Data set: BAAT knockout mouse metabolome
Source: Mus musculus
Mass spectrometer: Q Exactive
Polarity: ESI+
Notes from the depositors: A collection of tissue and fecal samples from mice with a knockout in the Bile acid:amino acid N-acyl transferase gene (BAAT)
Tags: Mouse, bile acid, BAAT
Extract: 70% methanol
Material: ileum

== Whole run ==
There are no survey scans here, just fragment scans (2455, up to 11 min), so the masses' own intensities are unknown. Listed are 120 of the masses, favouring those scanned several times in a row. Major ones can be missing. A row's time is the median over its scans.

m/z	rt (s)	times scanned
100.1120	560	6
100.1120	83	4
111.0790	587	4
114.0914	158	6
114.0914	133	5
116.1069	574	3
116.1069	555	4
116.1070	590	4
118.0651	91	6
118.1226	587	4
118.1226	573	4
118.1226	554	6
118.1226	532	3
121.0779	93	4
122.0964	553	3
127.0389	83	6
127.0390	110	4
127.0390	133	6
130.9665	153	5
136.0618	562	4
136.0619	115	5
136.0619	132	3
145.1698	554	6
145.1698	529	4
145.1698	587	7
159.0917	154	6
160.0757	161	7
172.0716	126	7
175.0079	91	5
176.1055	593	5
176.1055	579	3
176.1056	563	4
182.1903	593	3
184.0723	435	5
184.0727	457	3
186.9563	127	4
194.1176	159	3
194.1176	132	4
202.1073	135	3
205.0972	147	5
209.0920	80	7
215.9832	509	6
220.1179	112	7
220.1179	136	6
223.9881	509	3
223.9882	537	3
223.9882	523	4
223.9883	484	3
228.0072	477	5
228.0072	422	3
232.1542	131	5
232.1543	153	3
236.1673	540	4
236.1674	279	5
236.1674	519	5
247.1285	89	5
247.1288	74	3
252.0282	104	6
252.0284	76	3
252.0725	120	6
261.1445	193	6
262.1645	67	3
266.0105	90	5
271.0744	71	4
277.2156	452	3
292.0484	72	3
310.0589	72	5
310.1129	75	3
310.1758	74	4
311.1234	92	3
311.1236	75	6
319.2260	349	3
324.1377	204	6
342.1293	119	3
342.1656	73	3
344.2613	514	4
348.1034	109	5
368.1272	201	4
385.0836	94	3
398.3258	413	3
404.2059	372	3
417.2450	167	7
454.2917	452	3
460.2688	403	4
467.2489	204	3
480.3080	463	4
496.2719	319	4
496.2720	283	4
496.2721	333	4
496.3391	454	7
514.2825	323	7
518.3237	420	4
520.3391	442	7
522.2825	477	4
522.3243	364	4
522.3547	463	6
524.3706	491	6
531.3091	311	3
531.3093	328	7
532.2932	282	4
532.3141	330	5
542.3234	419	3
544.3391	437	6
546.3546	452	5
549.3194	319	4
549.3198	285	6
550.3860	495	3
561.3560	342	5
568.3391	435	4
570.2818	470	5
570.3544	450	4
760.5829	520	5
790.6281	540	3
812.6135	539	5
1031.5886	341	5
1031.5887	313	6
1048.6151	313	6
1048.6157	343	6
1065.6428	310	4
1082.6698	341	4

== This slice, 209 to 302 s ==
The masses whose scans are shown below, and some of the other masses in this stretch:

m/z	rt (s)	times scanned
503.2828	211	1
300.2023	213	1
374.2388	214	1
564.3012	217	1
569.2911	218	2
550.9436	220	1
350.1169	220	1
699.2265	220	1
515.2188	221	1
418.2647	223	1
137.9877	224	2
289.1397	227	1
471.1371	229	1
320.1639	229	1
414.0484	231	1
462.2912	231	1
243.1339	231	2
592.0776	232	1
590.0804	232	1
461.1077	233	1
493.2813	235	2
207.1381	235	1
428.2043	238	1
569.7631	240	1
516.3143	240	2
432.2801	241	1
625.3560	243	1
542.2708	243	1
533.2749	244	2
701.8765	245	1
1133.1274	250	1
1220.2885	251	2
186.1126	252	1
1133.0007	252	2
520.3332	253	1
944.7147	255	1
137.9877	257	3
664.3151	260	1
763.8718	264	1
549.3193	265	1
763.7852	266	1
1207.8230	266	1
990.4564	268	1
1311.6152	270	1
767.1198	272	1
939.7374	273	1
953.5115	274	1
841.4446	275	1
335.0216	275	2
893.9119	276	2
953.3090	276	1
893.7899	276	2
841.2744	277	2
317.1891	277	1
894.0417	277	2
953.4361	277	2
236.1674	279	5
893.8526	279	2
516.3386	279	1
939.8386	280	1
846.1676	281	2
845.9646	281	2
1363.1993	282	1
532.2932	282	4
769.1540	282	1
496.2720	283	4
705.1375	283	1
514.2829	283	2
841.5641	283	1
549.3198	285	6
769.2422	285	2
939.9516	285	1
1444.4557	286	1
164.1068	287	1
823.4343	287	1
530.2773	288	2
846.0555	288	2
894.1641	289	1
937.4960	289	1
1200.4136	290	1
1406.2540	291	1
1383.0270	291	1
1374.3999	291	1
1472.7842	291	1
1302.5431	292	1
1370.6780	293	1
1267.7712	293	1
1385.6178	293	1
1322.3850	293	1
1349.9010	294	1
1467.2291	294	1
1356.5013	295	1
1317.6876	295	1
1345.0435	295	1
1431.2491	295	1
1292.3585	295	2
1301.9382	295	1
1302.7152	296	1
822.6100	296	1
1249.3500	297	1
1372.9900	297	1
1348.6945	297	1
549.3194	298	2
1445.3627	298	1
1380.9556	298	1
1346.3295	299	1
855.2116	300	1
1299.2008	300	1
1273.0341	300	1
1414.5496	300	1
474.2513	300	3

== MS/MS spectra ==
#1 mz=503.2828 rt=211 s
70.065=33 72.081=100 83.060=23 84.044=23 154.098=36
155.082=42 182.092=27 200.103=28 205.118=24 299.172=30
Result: Ion C21H39N6O8+, likely [M+H]+ of C21H38N6O8; structure open. Likely class: Carboxylic acids and derivatives.
Chance of each structure for C21H38N6O8 [M+H]+:
22% CC(NC(=O)C(N)CCC(N)=O)C(=O)NC(C(=O)NC(CO)C(=O)NC(C(=O)O)C(C)C)C(C)C (in silico)
78% something else

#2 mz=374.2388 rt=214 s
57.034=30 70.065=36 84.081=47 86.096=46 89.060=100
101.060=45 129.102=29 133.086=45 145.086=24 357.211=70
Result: The ion is C15H36NO9+.

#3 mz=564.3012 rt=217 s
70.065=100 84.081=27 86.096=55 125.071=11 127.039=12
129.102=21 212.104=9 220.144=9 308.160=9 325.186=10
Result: Fragments with one fitting formula: 129.102 C6H13N2O+, 127.039 C6H7O3+, 86.096 C5H12N+, 84.081 C5H10N+, 70.065 C4H8N+.

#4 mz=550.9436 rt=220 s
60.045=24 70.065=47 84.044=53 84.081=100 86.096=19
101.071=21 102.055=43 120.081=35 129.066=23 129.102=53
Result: Fragments with one fitting formula: 129.102 C6H13N2O+, 102.055 C4H8NO2+, 84.081 C5H10N+, 84.044 C4H6NO+, 70.065 C4H8N+.

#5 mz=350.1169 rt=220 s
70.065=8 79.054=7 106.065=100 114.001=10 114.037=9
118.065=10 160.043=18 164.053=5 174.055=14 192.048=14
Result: [M+H]+ of Ampicillin (C16H19N3O4S); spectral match. CC1(C)SC2C(NC(=O)C(N)c3ccccc3)C(=O)N2C1C(=O)O

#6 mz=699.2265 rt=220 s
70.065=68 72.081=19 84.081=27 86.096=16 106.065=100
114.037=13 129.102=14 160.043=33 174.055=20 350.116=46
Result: Comes out with scan 5, and together they fit one molecule, C16H19N3O4S, as [M+H]+ there and [2M+H]+ here. That would make the ion C32H39N6O8S2+.

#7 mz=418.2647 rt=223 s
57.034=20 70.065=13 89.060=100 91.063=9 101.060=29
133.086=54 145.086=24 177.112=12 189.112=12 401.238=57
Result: Ion C17H40NO10+, likely [M+NH4]+ of C17H36O10; structure open. Likely class: Glycerolipids.
Chance of each structure for C17H36O10 [M+NH4]+:
8% OCCOCCOCCOCCOCCOCC(O)COCCOCCO (in silico)
7% OCCOCCOCCOCCOCC(O)COCCOCCOCCO (in silico)
85% something else

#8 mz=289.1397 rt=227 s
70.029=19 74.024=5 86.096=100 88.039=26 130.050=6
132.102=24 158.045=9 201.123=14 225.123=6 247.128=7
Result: Assigned product ions: 88.039 C3H6NO2+, 86.096 C5H12N+. Ion C12H21N2O6+, likely [M+H]+ of C12H20N2O6; structure open. Likely class: Carboxylic acids and derivatives.

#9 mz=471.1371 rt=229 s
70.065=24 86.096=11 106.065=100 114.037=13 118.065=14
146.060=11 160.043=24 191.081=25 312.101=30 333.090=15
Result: Ion C19H27N4O6S2+, likely [M+H]+ of C19H26N4O6S2; structure open.
Chance of each structure for C19H26N4O6S2 [M+H]+:
19% CC1(C)SC(C(NC(=O)C(N)c2ccccc2)C(=O)NC(CS)C(=O)O)NC1C(=O)O (in silico)
81% something else

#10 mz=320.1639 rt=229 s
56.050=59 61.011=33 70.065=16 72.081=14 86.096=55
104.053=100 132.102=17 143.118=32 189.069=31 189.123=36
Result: Fragments: 104.053 C4H10NS+, 86.096 C5H12N+, 56.050 C3H6N+. Ion C13H26N3O4S+, likely [M+H]+ of C13H25N3O4S; structure open.

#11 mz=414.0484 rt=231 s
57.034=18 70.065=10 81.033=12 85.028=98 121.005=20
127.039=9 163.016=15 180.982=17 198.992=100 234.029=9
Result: Peaks explained: 198.992 C6H9Cl2O3+, 121.005 C4H6ClO2+, 85.028 C4H5O2+. The ion is C12H23Cl3NO8+. Likely class: Organooxygen compounds.

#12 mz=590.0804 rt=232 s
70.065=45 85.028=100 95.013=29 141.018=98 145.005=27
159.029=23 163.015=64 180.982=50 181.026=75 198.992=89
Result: The ion is C18H31Cl3NO14+. Likely class: Organooxygen compounds.

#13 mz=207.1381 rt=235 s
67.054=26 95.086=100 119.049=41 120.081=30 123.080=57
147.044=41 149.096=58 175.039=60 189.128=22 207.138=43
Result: Mass differences fit H2O to 189.128. Fragments with one fitting formula: 149.096 C10H13O+, 123.080 C8H11O+, 95.086 C7H11+, 67.054 C5H7+.

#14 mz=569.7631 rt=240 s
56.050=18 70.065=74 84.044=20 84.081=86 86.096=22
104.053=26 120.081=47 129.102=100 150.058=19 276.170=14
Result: Fragments with one fitting formula: 129.102 C6H13N2O+, 120.081 C8H10N+, 86.096 C5H12N+, 84.081 C5H10N+, 70.065 C4H8N+.

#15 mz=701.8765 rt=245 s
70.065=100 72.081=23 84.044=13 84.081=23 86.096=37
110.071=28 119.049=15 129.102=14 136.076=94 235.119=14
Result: Fragments with one fitting formula: 136.076 C8H10NO+, 110.071 C5H8N3+, 86.096 C5H12N+, 84.081 C5H10N+, 70.065 C4H8N+.

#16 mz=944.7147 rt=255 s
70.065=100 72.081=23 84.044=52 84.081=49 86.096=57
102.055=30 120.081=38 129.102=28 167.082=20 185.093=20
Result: Fragments with one fitting formula: 120.081 C8H10N+, 86.096 C5H12N+, 84.081 C5H10N+, 84.044 C4H6NO+, 70.065 C4H8N+.

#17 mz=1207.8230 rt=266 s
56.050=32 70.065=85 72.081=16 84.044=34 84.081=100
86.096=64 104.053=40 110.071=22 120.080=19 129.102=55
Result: Fragments with one fitting formula: 129.102 C6H13N2O+, 86.096 C5H12N+, 84.081 C5H10N+, 84.044 C4H6NO+, 70.065 C4H8N+.

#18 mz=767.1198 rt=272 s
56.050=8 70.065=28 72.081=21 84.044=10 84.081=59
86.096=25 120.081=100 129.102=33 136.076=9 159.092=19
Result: Fragments with one fitting formula: 129.102 C6H13N2O+, 120.081 C8H10N+, 86.096 C5H12N+, 84.081 C5H10N+, 70.065 C4H8N+.

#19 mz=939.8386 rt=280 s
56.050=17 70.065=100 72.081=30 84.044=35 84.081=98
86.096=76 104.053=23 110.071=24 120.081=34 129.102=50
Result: Fragments with one fitting formula: 129.102 C6H13N2O+, 86.096 C5H12N+, 84.081 C5H10N+, 84.044 C4H6NO+, 70.065 C4H8N+.

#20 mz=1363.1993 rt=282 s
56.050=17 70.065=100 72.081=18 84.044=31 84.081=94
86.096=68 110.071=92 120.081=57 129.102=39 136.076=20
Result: Fragments with one fitting formula: 120.081 C8H10N+, 110.071 C5H8N3+, 86.096 C5H12N+, 84.081 C5H10N+, 70.065 C4H8N+.

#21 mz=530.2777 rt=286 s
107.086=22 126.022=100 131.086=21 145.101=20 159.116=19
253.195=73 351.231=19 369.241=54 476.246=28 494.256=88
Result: Ion C26H44NO8S+, likely [M+H]+ of C26H43NO8S; structure open. Likely class: Steroids and steroid derivatives.
Chance of each structure for C26H43NO8S [M+H]+:
10% CC(C=CC(=O)NCCS(=O)(=O)O)C1CCC2C3C(O)C(O)C4CC(O)CCC4(C)C3CC(O)C12C
90% something else

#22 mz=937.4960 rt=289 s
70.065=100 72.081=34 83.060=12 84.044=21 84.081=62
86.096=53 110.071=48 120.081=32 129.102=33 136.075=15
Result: Fragments with one fitting formula: 110.071 C5H8N3+, 86.096 C5H12N+, 84.081 C5H10N+, 72.081 C4H10N+, 70.065 C4H8N+.

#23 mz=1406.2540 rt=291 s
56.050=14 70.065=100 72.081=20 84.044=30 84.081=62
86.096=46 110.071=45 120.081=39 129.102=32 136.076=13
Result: Fragments with one fitting formula: 120.081 C8H10N+, 110.071 C5H8N3+, 86.096 C5H12N+, 84.081 C5H10N+, 70.065 C4H8N+.

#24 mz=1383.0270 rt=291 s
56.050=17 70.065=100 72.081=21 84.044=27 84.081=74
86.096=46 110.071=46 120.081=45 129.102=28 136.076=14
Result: Fragments with one fitting formula: 120.081 C8H10N+, 110.071 C5H8N3+, 86.096 C5H12N+, 84.081 C5H10N+, 70.065 C4H8N+.

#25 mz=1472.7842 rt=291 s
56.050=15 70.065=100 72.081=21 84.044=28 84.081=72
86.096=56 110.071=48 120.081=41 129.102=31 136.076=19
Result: Fragments with one fitting formula: 120.081 C8H10N+, 110.071 C5H8N3+, 86.096 C5H12N+, 84.081 C5H10N+, 70.065 C4H8N+.

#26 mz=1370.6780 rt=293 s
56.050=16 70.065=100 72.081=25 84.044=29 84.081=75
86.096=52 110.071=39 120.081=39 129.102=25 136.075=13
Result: Fragments with one fitting formula: 120.081 C8H10N+, 110.071 C5H8N3+, 86.096 C5H12N+, 84.081 C5H10N+, 70.065 C4H8N+.

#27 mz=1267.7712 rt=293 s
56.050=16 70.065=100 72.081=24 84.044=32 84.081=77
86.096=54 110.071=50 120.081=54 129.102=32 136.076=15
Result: Fragments with one fitting formula: 120.081 C8H10N+, 110.071 C5H8N3+, 86.096 C5H12N+, 84.081 C5H10N+, 70.065 C4H8N+.

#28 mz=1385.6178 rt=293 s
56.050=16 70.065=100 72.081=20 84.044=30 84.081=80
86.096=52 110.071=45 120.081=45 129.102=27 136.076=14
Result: Fragments with one fitting formula: 120.081 C8H10N+, 110.071 C5H8N3+, 86.096 C5H12N+, 84.081 C5H10N+, 70.065 C4H8N+.

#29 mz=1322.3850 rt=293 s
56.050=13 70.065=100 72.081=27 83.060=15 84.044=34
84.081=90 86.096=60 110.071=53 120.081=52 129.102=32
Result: Fragments with one fitting formula: 120.081 C8H10N+, 110.071 C5H8N3+, 86.096 C5H12N+, 84.081 C5H10N+, 70.065 C4H8N+.

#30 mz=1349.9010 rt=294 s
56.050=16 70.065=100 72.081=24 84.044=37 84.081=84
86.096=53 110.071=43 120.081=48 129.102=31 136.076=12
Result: Tentative composition C66H119N14O15+. What was isolated is the M+2 isotope of that ion.

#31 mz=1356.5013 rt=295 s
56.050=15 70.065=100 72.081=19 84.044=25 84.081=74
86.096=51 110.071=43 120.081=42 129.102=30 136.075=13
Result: Fragments with one fitting formula: 120.081 C8H10N+, 110.071 C5H8N3+, 86.096 C5H12N+, 84.081 C5H10N+, 70.065 C4H8N+.

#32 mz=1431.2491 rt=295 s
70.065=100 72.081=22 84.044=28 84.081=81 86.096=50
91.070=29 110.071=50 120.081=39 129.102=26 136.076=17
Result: Fragments with one fitting formula: 120.081 C8H10N+, 110.071 C5H8N3+, 86.096 C5H12N+, 84.081 C5H10N+, 70.065 C4H8N+.

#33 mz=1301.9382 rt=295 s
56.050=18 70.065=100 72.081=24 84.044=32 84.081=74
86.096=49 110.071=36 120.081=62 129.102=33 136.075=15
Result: Fragments with one fitting formula: 120.081 C8H10N+, 110.071 C5H8N3+, 86.096 C5H12N+, 84.081 C5H10N+, 70.065 C4H8N+.

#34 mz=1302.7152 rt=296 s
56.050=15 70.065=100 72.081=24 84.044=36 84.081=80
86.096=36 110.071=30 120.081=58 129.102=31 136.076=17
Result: Fragments with one fitting formula: 120.081 C8H10N+, 86.096 C5H12N+, 84.081 C5H10N+, 84.044 C4H6NO+, 70.065 C4H8N+.

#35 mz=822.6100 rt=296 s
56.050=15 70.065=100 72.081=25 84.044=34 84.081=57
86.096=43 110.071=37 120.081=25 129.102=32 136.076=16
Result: Fragments with one fitting formula: 110.071 C5H8N3+, 86.096 C5H12N+, 84.081 C5H10N+, 84.044 C4H6NO+, 70.065 C4H8N+.

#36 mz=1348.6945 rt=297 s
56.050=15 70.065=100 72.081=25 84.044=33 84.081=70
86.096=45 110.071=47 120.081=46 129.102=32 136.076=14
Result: Fragments with one fitting formula: 120.081 C8H10N+, 110.071 C5H8N3+, 86.096 C5H12N+, 84.081 C5H10N+, 70.065 C4H8N+.

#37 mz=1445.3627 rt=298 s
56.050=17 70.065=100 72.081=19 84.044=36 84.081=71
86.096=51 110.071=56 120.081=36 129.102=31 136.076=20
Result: Fragments with one fitting formula: 120.081 C8H10N+, 110.071 C5H8N3+, 86.096 C5H12N+, 84.081 C5H10N+, 70.065 C4H8N+.

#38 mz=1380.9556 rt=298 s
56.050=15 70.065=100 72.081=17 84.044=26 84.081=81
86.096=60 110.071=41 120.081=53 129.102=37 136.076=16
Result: Fragments with one fitting formula: 120.081 C8H10N+, 110.071 C5H8N3+, 86.096 C5H12N+, 84.081 C5H10N+, 70.065 C4H8N+.

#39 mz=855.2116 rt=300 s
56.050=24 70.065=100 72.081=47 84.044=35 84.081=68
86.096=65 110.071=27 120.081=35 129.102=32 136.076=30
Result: Fragments with one fitting formula: 86.096 C5H12N+, 84.081 C5H10N+, 84.044 C4H6NO+, 72.081 C4H10N+, 70.065 C4H8N+.

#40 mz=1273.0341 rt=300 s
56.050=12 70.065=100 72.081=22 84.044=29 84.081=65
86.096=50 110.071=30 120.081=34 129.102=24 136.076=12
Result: Fragments with one fitting formula: 120.081 C8H10N+, 110.071 C5H8N3+, 86.096 C5H12N+, 84.081 C5H10N+, 70.065 C4H8N+.

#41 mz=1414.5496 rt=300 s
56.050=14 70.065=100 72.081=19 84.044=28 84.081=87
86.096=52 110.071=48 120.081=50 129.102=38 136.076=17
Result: Fragments with one fitting formula: 120.081 C8H10N+, 110.071 C5H8N3+, 86.096 C5H12N+, 84.081 C5H10N+, 70.065 C4H8N+.

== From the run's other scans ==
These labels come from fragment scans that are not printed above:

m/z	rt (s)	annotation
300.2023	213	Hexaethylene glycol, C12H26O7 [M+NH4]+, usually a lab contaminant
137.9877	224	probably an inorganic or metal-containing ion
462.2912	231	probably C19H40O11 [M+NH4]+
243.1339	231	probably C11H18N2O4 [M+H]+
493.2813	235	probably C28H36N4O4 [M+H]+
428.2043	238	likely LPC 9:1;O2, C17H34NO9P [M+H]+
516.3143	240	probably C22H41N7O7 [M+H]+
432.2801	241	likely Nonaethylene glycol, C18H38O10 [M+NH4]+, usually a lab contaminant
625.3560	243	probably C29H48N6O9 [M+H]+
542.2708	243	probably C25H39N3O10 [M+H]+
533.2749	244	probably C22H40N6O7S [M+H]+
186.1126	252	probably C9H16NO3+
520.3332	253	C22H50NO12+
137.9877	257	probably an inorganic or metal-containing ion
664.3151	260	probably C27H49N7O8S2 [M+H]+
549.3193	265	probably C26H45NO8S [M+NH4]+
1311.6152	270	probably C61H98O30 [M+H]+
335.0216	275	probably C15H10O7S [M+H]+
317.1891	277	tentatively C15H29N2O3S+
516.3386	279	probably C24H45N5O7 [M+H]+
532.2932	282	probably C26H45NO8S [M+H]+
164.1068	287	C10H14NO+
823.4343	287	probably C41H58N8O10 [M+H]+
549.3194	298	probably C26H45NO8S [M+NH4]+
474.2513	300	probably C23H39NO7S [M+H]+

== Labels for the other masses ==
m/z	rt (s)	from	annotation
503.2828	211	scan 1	probably C21H38N6O8 [M+H]+
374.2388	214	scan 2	C15H36NO9+
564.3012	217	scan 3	unknown
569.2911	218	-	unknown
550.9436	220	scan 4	unknown
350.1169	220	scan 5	putatively Ampicillin, C16H19N3O4S [M+H]+
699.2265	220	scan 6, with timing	probably [2M+H]+ of the molecule that gives 350.1169 (putatively Ampicillin)
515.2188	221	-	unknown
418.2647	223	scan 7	probably C17H36O10 [M+NH4]+
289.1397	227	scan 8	probably C12H20N2O6 [M+H]+
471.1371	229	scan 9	probably C19H26N4O6S2 [M+H]+
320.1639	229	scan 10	probably C13H25N3O4S [M+H]+
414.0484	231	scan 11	C12H23Cl3NO8+
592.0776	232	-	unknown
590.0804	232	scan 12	C18H31Cl3NO14+
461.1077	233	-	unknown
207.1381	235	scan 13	unknown
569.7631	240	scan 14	unknown
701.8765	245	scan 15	unknown
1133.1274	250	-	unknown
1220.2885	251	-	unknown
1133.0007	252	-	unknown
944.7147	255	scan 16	unknown
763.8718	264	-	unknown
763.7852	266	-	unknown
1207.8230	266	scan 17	unknown
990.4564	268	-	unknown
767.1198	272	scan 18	unknown
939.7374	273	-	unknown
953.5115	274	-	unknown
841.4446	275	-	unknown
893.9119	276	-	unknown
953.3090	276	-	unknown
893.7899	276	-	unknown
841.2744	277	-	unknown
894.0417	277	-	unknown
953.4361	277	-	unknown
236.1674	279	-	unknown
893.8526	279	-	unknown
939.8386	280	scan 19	unknown
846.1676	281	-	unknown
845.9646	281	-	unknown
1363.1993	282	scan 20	unknown
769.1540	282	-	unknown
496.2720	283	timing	probably [M+H-2H2O]+ of the molecule that gives 532.2932 (C26H45NO8S)
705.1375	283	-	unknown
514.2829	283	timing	probably [M+H-H2O]+ of the molecule that gives 532.2932 (C26H45NO8S)
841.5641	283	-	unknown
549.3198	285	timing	probably [M+NH4]+ of the molecule that gives 532.2932 (C26H45NO8S)
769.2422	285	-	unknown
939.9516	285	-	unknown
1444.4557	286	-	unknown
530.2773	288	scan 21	probably C26H43NO8S [M+H]+
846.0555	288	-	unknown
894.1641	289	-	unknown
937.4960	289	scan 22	unknown
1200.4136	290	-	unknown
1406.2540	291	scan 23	unknown
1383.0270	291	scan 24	unknown
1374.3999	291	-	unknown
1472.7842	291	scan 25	unknown
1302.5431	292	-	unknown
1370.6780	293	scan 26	unknown
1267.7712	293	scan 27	unknown
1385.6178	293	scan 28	unknown
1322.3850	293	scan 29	unknown
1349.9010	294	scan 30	perhaps an isotope peak of C66H119N14O15+
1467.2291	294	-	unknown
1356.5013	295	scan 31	unknown
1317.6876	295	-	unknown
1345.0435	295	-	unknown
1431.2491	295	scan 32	unknown
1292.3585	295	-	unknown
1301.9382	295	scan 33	unknown
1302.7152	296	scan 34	unknown
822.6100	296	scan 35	unknown
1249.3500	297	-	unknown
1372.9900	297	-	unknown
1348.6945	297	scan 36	unknown
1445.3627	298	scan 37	unknown
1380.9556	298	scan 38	unknown
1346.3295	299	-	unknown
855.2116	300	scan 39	unknown
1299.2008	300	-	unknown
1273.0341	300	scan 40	unknown
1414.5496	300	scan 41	unknown

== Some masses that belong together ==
- At 220 s, 2 masses probably come from one molecule, putatively Ampicillin (C16H19N3O4S): 350.1169 [M+H]+ and 699.2265 [2M+H]+.
- At 282 s, 4 masses probably come from one molecule, C26H45NO8S: 532.2932 [M+H]+, 549.3198 [M+NH4]+, 514.2829 [M+H-H2O]+ and 496.2720 [M+H-2H2O]+.